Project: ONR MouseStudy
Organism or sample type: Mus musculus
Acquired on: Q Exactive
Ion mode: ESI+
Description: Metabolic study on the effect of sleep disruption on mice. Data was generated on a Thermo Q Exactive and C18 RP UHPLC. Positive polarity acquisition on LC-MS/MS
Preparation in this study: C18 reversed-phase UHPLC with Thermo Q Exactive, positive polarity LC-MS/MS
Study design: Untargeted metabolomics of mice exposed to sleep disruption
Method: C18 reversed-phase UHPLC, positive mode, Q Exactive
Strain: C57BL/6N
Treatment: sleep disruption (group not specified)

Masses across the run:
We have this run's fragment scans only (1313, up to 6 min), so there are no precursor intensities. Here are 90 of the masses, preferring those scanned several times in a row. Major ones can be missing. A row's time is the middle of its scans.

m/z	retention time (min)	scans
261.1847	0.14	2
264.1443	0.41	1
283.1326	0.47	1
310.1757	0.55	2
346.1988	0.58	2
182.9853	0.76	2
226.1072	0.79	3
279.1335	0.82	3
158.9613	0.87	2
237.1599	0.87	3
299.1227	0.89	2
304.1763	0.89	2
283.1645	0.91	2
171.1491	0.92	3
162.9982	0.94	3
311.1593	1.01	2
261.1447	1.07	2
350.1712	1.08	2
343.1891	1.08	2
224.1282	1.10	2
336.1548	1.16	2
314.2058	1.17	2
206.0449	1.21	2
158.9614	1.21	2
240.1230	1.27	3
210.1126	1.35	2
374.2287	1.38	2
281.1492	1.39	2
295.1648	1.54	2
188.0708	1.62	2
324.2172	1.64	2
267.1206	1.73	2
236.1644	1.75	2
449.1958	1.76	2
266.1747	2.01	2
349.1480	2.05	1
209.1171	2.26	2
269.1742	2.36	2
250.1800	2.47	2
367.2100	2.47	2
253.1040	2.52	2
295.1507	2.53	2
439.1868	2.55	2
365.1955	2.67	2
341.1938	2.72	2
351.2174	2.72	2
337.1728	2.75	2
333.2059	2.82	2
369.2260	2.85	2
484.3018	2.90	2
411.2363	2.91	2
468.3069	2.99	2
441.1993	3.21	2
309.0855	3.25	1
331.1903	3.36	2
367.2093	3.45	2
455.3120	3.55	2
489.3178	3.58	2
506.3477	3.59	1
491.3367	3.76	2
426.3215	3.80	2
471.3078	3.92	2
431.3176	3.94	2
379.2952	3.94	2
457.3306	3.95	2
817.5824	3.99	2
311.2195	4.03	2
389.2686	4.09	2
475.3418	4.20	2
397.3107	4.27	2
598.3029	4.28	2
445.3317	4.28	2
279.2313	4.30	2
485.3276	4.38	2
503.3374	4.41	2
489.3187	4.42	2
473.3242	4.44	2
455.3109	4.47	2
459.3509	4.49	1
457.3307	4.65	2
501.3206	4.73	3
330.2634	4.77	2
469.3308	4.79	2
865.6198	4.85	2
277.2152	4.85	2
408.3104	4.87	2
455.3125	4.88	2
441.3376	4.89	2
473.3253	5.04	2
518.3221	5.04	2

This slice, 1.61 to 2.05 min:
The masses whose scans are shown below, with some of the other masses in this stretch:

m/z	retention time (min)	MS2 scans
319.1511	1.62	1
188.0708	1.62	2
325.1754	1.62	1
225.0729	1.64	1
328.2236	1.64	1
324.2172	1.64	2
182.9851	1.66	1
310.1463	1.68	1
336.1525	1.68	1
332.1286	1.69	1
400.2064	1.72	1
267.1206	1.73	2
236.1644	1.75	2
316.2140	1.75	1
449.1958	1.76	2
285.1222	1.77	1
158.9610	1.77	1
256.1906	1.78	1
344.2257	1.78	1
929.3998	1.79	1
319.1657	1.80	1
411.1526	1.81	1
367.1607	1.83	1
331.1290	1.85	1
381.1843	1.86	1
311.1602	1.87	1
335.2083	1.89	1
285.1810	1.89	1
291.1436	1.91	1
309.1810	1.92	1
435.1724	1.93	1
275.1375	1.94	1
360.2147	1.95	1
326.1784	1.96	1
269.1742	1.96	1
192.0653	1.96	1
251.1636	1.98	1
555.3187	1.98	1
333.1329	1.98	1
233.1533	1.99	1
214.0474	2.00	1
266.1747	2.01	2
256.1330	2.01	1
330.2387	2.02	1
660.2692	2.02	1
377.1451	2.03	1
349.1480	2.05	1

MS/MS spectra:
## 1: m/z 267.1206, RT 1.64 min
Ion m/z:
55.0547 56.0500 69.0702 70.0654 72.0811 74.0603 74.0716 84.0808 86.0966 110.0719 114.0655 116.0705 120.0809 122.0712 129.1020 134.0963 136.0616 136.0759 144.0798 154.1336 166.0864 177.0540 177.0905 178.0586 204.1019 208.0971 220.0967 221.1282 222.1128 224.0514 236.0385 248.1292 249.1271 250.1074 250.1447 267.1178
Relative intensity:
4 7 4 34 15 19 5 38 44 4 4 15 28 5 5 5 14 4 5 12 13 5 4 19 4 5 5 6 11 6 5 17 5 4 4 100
Low-mass fragments fit 154.1336 C8H16N3+, 136.0759 C8H10NO+, 134.0963 C9H12N+, 120.0809 C8H10N+, 116.0705 C5H10NO2+, 114.0655 C4H8N3O+, 86.0966 C5H12N+, 84.0808 C5H10N+, 74.0716 C2H8N3+, 74.0603 C3H8NO+, 72.0811 C4H10N+, 70.0654 C4H8N+, 69.0702 C5H9+, 56.0500 C3H6N+, 55.0547 C4H7+. Often a marker: 120.0809 (phenylalanine immonium), 86.0966 (leucine or isoleucine immonium), 84.0808 (lysine or pipecolate immonium); isomers are possible.

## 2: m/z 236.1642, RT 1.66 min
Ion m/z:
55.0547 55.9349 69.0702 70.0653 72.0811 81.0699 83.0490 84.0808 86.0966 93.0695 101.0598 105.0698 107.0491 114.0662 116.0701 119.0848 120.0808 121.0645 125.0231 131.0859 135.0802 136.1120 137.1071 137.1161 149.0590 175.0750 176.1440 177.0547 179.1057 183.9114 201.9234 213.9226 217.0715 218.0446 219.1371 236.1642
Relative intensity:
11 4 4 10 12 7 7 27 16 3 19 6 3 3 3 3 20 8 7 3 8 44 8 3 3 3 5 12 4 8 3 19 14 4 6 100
C14H22NO2+; most likely C14H21NO2 as [M+H]+. No structure assigned. Confidence 0.81.
Peak formulas, by exact mass: 55.0547 C4H7+; 69.0702 C5H9+; 70.0653 C4H8N+; 72.0811 C4H10N+; 81.0699 C6H9+; 83.0490 C5H7O+; 84.0808 C5H10N+; 86.0966 C5H12N+; 93.0695 C7H9+; 101.0598 C5H9O2+; 105.0698 C8H9+; 107.0491 C7H7O+; 116.0701 C5H10NO2+; 119.0848 C9H11+; 120.0808 C8H10N+; 121.0645 C8H9O+; 131.0859 C10H11+; 135.0802 C9H11O+; 136.1120 C9H14N+; 149.0590 C9H9O2+; 176.1440 C12H18N+; 179.1057 C11H15O2+; 219.1371 C14H19O2+; 236.1642 C14H22NO2+ (precursor)

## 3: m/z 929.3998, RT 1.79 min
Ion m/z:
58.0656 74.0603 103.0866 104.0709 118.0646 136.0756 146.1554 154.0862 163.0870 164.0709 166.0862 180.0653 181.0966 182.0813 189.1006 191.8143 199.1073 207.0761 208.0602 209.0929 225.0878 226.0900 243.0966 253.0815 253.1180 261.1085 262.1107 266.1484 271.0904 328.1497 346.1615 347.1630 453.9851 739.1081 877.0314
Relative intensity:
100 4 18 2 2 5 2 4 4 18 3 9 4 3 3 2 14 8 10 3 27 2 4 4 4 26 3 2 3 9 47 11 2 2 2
Low-mass fragments fit 103.0866 C4H11N2O+, 58.0656 C3H8N+.

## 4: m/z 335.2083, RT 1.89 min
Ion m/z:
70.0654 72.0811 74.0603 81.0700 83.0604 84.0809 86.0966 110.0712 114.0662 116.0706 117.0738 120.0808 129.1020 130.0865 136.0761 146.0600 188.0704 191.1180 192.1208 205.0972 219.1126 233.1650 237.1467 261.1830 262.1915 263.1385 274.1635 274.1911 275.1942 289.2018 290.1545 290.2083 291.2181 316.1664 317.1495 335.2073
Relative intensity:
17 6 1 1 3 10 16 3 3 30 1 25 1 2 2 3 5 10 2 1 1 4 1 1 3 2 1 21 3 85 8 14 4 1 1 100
Ion formula probably C17H27N4O3+. This scan alone may not settle the call. Confidence 0.79.
Peak formulas, by exact mass: 70.0654 C4H8N+; 72.0811 C4H10N+; 84.0809 C5H10N+; 86.0966 C5H12N+; 116.0706 C5H10NO2+; 120.0808 C8H10N+; 188.0704 C11H10NO2+; 191.1180 C11H15N2O+; 233.1650 C14H21N2O+; 262.1915 C15H24N3O+; 274.1911 C16H24N3O+; 289.2018 C16H25N4O+; 291.2181 C16H27N4O+; 335.2073 C17H27N4O3+ (precursor)

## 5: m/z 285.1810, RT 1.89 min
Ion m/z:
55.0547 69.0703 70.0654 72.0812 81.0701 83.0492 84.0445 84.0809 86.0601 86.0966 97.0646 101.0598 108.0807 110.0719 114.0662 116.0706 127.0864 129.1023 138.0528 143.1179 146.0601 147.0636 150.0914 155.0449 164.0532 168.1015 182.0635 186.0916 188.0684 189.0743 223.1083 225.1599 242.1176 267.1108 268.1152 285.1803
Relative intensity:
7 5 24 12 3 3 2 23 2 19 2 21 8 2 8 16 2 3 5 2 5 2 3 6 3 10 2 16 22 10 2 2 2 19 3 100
C14H25N2O4+; most likely C14H24N2O4 as [M+H]+. No structure assigned. Confidence 0.74.
Peak formulas, by exact mass: 55.0547 C4H7+; 69.0703 C5H9+; 70.0654 C4H8N+; 72.0812 C4H10N+; 81.0701 C6H9+; 83.0492 C5H7O+; 84.0445 C4H6NO+; 84.0809 C5H10N+; 86.0601 C4H8NO+; 86.0966 C5H12N+; 97.0646 C6H9O+; 101.0598 C5H9O2+; 108.0807 C7H10N+; 116.0706 C5H10NO2+; 127.0864 C6H11N2O+; 129.1023 C6H13N2O+; 143.1179 C7H15N2O+; 146.0601 C9H8NO+; 150.0914 C9H12NO+; 155.0449 C6H7N2O3+; 168.1015 C9H14NO2+; 186.0916 C12H12NO+; 223.1083 C11H15N2O3+; 225.1599 C12H21N2O2+; 285.1803 C14H25N2O4+ (precursor)

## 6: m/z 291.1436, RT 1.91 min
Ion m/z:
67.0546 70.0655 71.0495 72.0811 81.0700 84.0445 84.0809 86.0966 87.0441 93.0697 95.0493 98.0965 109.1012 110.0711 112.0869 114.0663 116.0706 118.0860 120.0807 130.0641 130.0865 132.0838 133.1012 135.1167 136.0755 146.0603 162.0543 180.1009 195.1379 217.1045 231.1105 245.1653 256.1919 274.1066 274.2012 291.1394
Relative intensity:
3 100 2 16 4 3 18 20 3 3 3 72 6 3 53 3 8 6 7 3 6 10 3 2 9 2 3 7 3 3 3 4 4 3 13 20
Ion formula probably C14H19N4O3+. This spectrum alone may not be enough to confirm it. Confidence 0.54.
Peak formulas, by exact mass: 70.0655 C4H8N+; 72.0811 C4H10N+; 84.0809 C5H10N+; 86.0966 C5H12N+; 98.0965 C6H12N+; 109.1012 C8H13+; 112.0869 C5H10N3+; 116.0706 C5H10NO2+; 118.0860 C5H12NO2+; 120.0807 C8H10N+; 130.0865 C6H12NO2+; 136.0755 C8H10NO+

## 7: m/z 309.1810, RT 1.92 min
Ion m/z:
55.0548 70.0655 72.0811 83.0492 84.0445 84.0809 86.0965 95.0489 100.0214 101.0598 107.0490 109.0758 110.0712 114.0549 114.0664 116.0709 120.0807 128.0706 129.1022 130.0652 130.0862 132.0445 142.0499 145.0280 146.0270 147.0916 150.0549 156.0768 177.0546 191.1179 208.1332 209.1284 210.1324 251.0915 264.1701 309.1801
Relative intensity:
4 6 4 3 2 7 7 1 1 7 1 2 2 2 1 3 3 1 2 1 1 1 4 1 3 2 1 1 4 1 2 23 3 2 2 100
C16H25N2O4+; most likely C16H24N2O4 as [M+H]+. No structure assigned. This scan alone may not settle the call. Confidence 0.71.
Peak formulas, by exact mass: 55.0548 C4H7+; 70.0655 C4H8N+; 72.0811 C4H10N+; 83.0492 C5H7O+; 84.0445 C4H6NO+; 84.0809 C5H10N+; 86.0965 C5H12N+; 101.0598 C5H9O2+; 109.0758 C6H9N2+; 114.0549 C5H8NO2+; 116.0709 C5H10NO2+; 120.0807 C8H10N+; 129.1022 C6H13N2O+; 142.0499 C6H8NO3+; 147.0916 C9H11N2+; 177.0546 C10H9O3+; 208.1332 C12H18NO2+; 209.1284 C11H17N2O2+; 309.1801 C16H25N2O4+ (precursor)

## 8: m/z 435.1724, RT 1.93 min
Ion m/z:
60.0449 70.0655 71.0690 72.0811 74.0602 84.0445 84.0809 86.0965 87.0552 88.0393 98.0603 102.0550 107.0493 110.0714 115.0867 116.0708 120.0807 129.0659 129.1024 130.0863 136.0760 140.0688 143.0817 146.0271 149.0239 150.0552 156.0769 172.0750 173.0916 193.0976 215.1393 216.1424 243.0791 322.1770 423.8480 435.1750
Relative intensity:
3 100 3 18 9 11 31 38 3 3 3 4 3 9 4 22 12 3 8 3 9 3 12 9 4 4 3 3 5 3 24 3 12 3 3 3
Low-mass fragments fit 143.0817 C6H11N2O2+, 136.0760 C8H10NO+, 129.1024 C6H13N2O+, 120.0807 C8H10N+, 116.0708 C5H10NO2+, 86.0965 C5H12N+, 84.0809 C5H10N+, 84.0445 C4H6NO+, 74.0602 C3H8NO+, 72.0811 C4H10N+, 70.0655 C4H8N+. Often a marker: 86.0965 (leucine or isoleucine immonium), 84.0809 (lysine or pipecolate immonium), 70.0655 (proline immonium); isomers are possible. Ranked ion formulas (unconfirmed): C16H27N4O10+, score 0.49.

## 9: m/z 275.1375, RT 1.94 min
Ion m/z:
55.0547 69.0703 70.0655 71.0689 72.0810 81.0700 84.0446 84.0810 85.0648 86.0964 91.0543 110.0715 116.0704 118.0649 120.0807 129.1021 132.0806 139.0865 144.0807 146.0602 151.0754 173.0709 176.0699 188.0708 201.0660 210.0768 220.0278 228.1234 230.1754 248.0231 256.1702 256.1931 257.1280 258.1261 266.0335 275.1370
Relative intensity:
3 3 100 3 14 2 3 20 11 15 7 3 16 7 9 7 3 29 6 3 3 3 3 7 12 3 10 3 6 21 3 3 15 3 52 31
C15H19N2O3+; most likely C15H18N2O3 as [M+H]+. No structure assigned. This scan alone may not settle the call. Confidence 0.77.
Peak formulas, by exact mass: 70.0655 C4H8N+; 72.0810 C4H10N+; 84.0810 C5H10N+; 85.0648 C5H9O+; 86.0964 C5H12N+; 91.0543 C7H7+; 116.0704 C5H10NO2+; 118.0649 C8H8N+; 120.0807 C8H10N+; 129.1021 C6H13N2O+; 139.0865 C7H11N2O+; 144.0807 C10H10N+; 188.0708 C11H10NO2+; 201.0660 C11H9N2O2+; 257.1280 C15H17N2O2+; 275.1370 C15H19N2O3+ (precursor)

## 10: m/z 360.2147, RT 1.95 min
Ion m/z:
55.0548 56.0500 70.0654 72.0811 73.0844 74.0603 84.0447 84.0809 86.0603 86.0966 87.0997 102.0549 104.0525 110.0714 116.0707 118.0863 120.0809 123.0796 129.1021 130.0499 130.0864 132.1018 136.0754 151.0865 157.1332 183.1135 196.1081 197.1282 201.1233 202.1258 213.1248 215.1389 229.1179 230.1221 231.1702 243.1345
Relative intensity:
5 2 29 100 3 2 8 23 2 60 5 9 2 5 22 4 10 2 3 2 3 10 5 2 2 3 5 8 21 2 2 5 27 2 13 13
Ion formula probably C16H30N3O6+. This scan alone may not settle the call. Confidence 0.66.
Possible structures for C16H29N3O6 [M+H]+ (probability): Glu-Ile-Val, CCC(C)C(NC(=O)C(N)CCC(=O)O)C(=O)NC(C(=O)O)C(C)C (0.22); Glu-Leu-Val, CC(C)CC(NC(=O)C(N)CCC(=O)O)C(=O)NC(C(=O)O)C(C)C (0.05); something else (0.73)
Peak formulas, by exact mass: 55.0548 C4H7+; 70.0654 C4H8N+; 72.0811 C4H10N+; 84.0447 C4H6NO+; 84.0809 C5H10N+; 86.0966 C5H12N+; 102.0549 C4H8NO2+; 110.0714 C5H8N3+; 116.0707 C5H10NO2+; 118.0863 C5H12NO2+; 120.0809 C8H10N+; 132.1018 C6H14NO2+; 136.0754 C8H10NO+; 196.1081 C9H14N3O2+; 197.1282 C10H17N2O2+; 201.1233 C9H17N2O3+; 215.1389 C10H19N2O3+; 229.1179 C10H17N2O4+; 231.1702 C11H23N2O3+; 243.1345 C11H19N2O4+

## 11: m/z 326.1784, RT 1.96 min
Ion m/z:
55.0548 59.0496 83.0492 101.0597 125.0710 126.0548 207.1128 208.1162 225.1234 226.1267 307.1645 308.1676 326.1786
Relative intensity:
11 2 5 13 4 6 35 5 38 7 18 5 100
Low-mass fragments fit 59.0496 C3H7O+, 55.0548 C4H7+.

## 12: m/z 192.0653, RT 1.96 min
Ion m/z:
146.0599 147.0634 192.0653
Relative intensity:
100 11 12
[M+H]+ of C10H9NO3; best candidate, uncertain: 5-hydroxyindole-3-acetic acid, O=C(O)Cc1c[nH]c2ccc(O)cc12. Confidence 0.52.
Possible structures for C10H9NO3 [M+H]+ (probability): 5-hydroxyindole-3-acetic acid, O=C(O)Cc1c[nH]c2ccc(O)cc12 (0.52); (2-oxo-2,3-dihydro-1H-indol-3-yl)acetic acid, O=C(O)CC1C(O)=Nc2ccccc21 (0.04); something else (0.44)
Peak formulas, by exact mass: 146.0599 C9H8NO+; 192.0653 C10H10NO3+ (precursor)

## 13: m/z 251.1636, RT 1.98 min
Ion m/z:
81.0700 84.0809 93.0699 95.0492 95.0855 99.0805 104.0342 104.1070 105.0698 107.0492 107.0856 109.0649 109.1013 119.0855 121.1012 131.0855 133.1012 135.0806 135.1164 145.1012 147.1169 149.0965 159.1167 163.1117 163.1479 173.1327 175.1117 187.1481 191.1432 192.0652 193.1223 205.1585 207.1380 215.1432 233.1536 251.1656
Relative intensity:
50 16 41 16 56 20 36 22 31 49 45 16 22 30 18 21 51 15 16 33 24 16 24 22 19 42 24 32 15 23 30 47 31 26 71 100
Losses from the precursor: H2O to 233.1536, 2 H2O to 215.1432, CH2O2 to 205.1585, CH2O2 + H2O to 187.1481. Low-mass fragments fit 173.1327 C13H17+, 163.1479 C12H19+, 159.1167 C12H15+, 149.0965 C10H13O+, 147.1169 C11H15+, 145.1012 C11H13+, 135.1164 C10H15+, 135.0806 C9H11O+, 131.0855 C10H11+, 119.0855 C9H11+, 109.1013 C8H13+, 107.0856 C8H11+, 105.0698 C8H9+, 104.1070 C5H14NO+, 95.0855 C7H11+, 93.0699 C7H9+, 84.0809 C5H10N+, 81.0700 C6H9+. Often a marker: 104.1070 (choline), 84.0809 (lysine or pipecolate immonium); isomers are possible.

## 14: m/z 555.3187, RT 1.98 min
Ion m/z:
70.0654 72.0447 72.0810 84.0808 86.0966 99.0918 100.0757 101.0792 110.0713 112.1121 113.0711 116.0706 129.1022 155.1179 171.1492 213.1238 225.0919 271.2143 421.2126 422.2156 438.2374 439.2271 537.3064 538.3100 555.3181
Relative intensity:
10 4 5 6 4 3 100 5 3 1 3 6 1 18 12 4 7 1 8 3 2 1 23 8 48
C30H43N4O6+; most likely C30H42N4O6 as [M+H]+. No structure assigned. This scan alone may not settle the call. Confidence 0.85.
Peak formulas, by exact mass: 70.0654 C4H8N+; 72.0810 C4H10N+; 84.0808 C5H10N+; 86.0966 C5H12N+; 100.0757 C5H10NO+; 116.0706 C5H10NO2+; 155.1179 C8H15N2O+; 171.1492 C9H19N2O+; 213.1238 C10H17N2O3+; 225.0919 C15H13O2+; 421.2126 C25H29N2O4+; 537.3064 C30H41N4O5+; 555.3181 C30H43N4O6+ (precursor)

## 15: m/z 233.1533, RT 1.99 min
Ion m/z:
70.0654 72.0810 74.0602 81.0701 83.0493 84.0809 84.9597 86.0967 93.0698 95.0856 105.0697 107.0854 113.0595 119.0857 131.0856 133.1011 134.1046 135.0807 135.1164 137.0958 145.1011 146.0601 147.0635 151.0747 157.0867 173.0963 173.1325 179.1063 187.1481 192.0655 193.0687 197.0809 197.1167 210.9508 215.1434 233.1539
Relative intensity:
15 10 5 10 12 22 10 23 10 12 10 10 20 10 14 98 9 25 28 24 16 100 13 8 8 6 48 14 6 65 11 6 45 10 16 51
Losses from the precursor: H2O to 215.1434, C2H4O2 to 173.1325. Low-mass fragments fit 173.1325 C13H17+, 145.1011 C11H13+, 135.1164 C10H15+, 135.0807 C9H11O+, 131.0856 C10H11+, 119.0857 C9H11+, 107.0854 C8H11+, 105.0697 C8H9+, 95.0856 C7H11+, 93.0698 C7H9+, 86.0967 C5H12N+, 84.0809 C5H10N+, 83.0493 C5H7O+, 81.0701 C6H9+, 72.0810 C4H10N+, 70.0654 C4H8N+. Often a marker: 86.0967 (leucine or isoleucine immonium), 84.0809 (lysine or pipecolate immonium), 70.0654 (proline immonium); isomers are possible.

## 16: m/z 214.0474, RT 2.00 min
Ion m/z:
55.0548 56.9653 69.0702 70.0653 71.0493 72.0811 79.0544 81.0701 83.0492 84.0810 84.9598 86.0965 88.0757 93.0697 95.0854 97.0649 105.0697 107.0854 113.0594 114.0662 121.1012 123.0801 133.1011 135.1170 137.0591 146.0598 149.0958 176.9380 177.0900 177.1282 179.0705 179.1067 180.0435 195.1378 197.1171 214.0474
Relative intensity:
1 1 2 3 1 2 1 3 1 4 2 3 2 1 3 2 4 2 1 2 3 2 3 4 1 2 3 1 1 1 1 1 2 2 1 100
Comes out with scan 12, and the two masses fit one molecule, C10H9NO3, as [M+H]+ there and [M+Na]+ here. That would make the ion C10H9NNaO3+.

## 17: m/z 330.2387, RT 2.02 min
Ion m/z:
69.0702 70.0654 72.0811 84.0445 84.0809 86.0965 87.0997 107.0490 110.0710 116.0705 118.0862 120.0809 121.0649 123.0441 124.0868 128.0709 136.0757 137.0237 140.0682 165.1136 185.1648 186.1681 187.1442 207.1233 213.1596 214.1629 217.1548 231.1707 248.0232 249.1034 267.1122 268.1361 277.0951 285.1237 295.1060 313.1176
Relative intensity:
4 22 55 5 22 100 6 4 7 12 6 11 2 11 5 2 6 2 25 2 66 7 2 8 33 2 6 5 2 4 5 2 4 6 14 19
C16H32N3O4+; most likely C16H31N3O4 as [M+H]+. No structure assigned. Confidence 0.96.
Possible structures for C16H31N3O4 [M+H]+ (probability): Leu-Val-Val, CC(C)CC(N)C(=O)NC(C(=O)NC(C(=O)O)C(C)C)C(C)C (0.11); Ile-Val-Val, CCC(C)C(N)C(=O)NC(C(=O)NC(C(=O)O)C(C)C)C(C)C (0.05); Val-Ile-Val, CCC(C)C(NC(=O)C(N)C(C)C)C(=O)NC(C(=O)O)C(C)C (0.05); Val-Leu-Val, CC(C)CC(NC(=O)C(N)C(C)C)C(=O)NC(C(=O)O)C(C)C (0.03); something else (0.76)
Peak formulas, by exact mass: 69.0702 C5H9+; 70.0654 C4H8N+; 72.0811 C4H10N+; 84.0445 C4H6NO+; 84.0809 C5H10N+; 86.0965 C5H12N+; 107.0490 C7H7O+; 110.0710 C5H8N3+; 116.0705 C5H10NO2+; 118.0862 C5H12NO2+; 120.0809 C8H10N+; 123.0441 C7H7O2+; 124.0868 C6H10N3+; 136.0757 C8H10NO+; 185.1648 C10H21N2O+; 213.1596 C11H21N2O2+; 217.1548 C10H21N2O3+; 231.1707 C11H23N2O3+

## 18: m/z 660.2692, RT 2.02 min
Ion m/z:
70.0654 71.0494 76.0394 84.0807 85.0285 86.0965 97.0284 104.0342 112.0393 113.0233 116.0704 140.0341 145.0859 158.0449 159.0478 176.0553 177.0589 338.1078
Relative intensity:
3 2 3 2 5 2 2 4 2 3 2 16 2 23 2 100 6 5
Ion formula probably C26H46NO18+. Confidence 0.72. Class: Organooxygen compounds.
Peak formulas, by exact mass: 85.0285 C4H5O2+; 104.0342 C3H6NO3+; 140.0341 C6H6NO3+; 158.0449 C6H8NO4+; 176.0553 C6H10NO5+; 338.1078 C12H20NO10+

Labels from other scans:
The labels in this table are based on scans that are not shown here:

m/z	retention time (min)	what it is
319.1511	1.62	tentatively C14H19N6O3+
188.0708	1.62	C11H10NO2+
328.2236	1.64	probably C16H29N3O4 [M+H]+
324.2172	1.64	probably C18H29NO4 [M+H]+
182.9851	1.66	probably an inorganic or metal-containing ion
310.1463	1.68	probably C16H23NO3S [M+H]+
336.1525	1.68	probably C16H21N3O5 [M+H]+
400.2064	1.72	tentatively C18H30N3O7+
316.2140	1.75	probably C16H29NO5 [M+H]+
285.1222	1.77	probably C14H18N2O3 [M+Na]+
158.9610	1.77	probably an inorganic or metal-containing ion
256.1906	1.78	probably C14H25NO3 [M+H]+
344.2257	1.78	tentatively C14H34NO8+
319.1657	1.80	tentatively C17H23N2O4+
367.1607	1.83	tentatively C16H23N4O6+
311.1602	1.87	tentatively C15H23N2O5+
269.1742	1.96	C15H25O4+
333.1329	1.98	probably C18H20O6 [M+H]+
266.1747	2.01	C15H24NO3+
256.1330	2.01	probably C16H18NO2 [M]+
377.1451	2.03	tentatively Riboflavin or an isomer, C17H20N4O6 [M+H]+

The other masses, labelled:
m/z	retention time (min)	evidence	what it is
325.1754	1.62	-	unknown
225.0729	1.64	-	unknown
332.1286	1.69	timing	probably [M+Na]+ of the molecule that gives 310.1463 (C16H23NO3S)
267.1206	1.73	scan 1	unknown
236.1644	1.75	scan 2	probably C14H21NO2 [M+H]+
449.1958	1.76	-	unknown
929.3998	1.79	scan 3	unknown
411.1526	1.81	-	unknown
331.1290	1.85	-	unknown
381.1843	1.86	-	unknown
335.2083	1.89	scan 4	tentatively C17H27N4O3+
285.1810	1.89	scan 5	probably C14H24N2O4 [M+H]+
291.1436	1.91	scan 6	tentatively C14H19N4O3+
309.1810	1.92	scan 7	probably C16H24N2O4 [M+H]+
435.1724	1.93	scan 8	unknown
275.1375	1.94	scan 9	probably C15H18N2O3 [M+H]+
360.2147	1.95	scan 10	tentatively C16H30N3O6+
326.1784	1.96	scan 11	unknown
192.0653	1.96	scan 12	tentatively 5-hydroxyindole-3-acetic acid, C10H9NO3 [M+H]+
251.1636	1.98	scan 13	unknown
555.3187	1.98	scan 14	probably C30H42N4O6 [M+H]+
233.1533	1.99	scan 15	unknown
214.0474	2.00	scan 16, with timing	probably [M+Na]+ of the molecule that gives 192.0653 (tentatively 5-hydroxyindole-3-acetic acid)
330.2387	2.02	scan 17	probably C16H31N3O4 [M+H]+
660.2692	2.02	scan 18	tentatively C26H46NO18+
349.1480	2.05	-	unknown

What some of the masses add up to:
- At 1.68 min, 2 masses probably come from one molecule, C16H23NO3S: 310.1463 [M+H]+ and 332.1286 [M+Na]+.
- At 1.96 min, 2 masses probably come from one molecule, tentatively 5-hydroxyindole-3-acetic acid (C10H9NO3): 192.0653 [M+H]+ and 214.0474 [M+Na]+.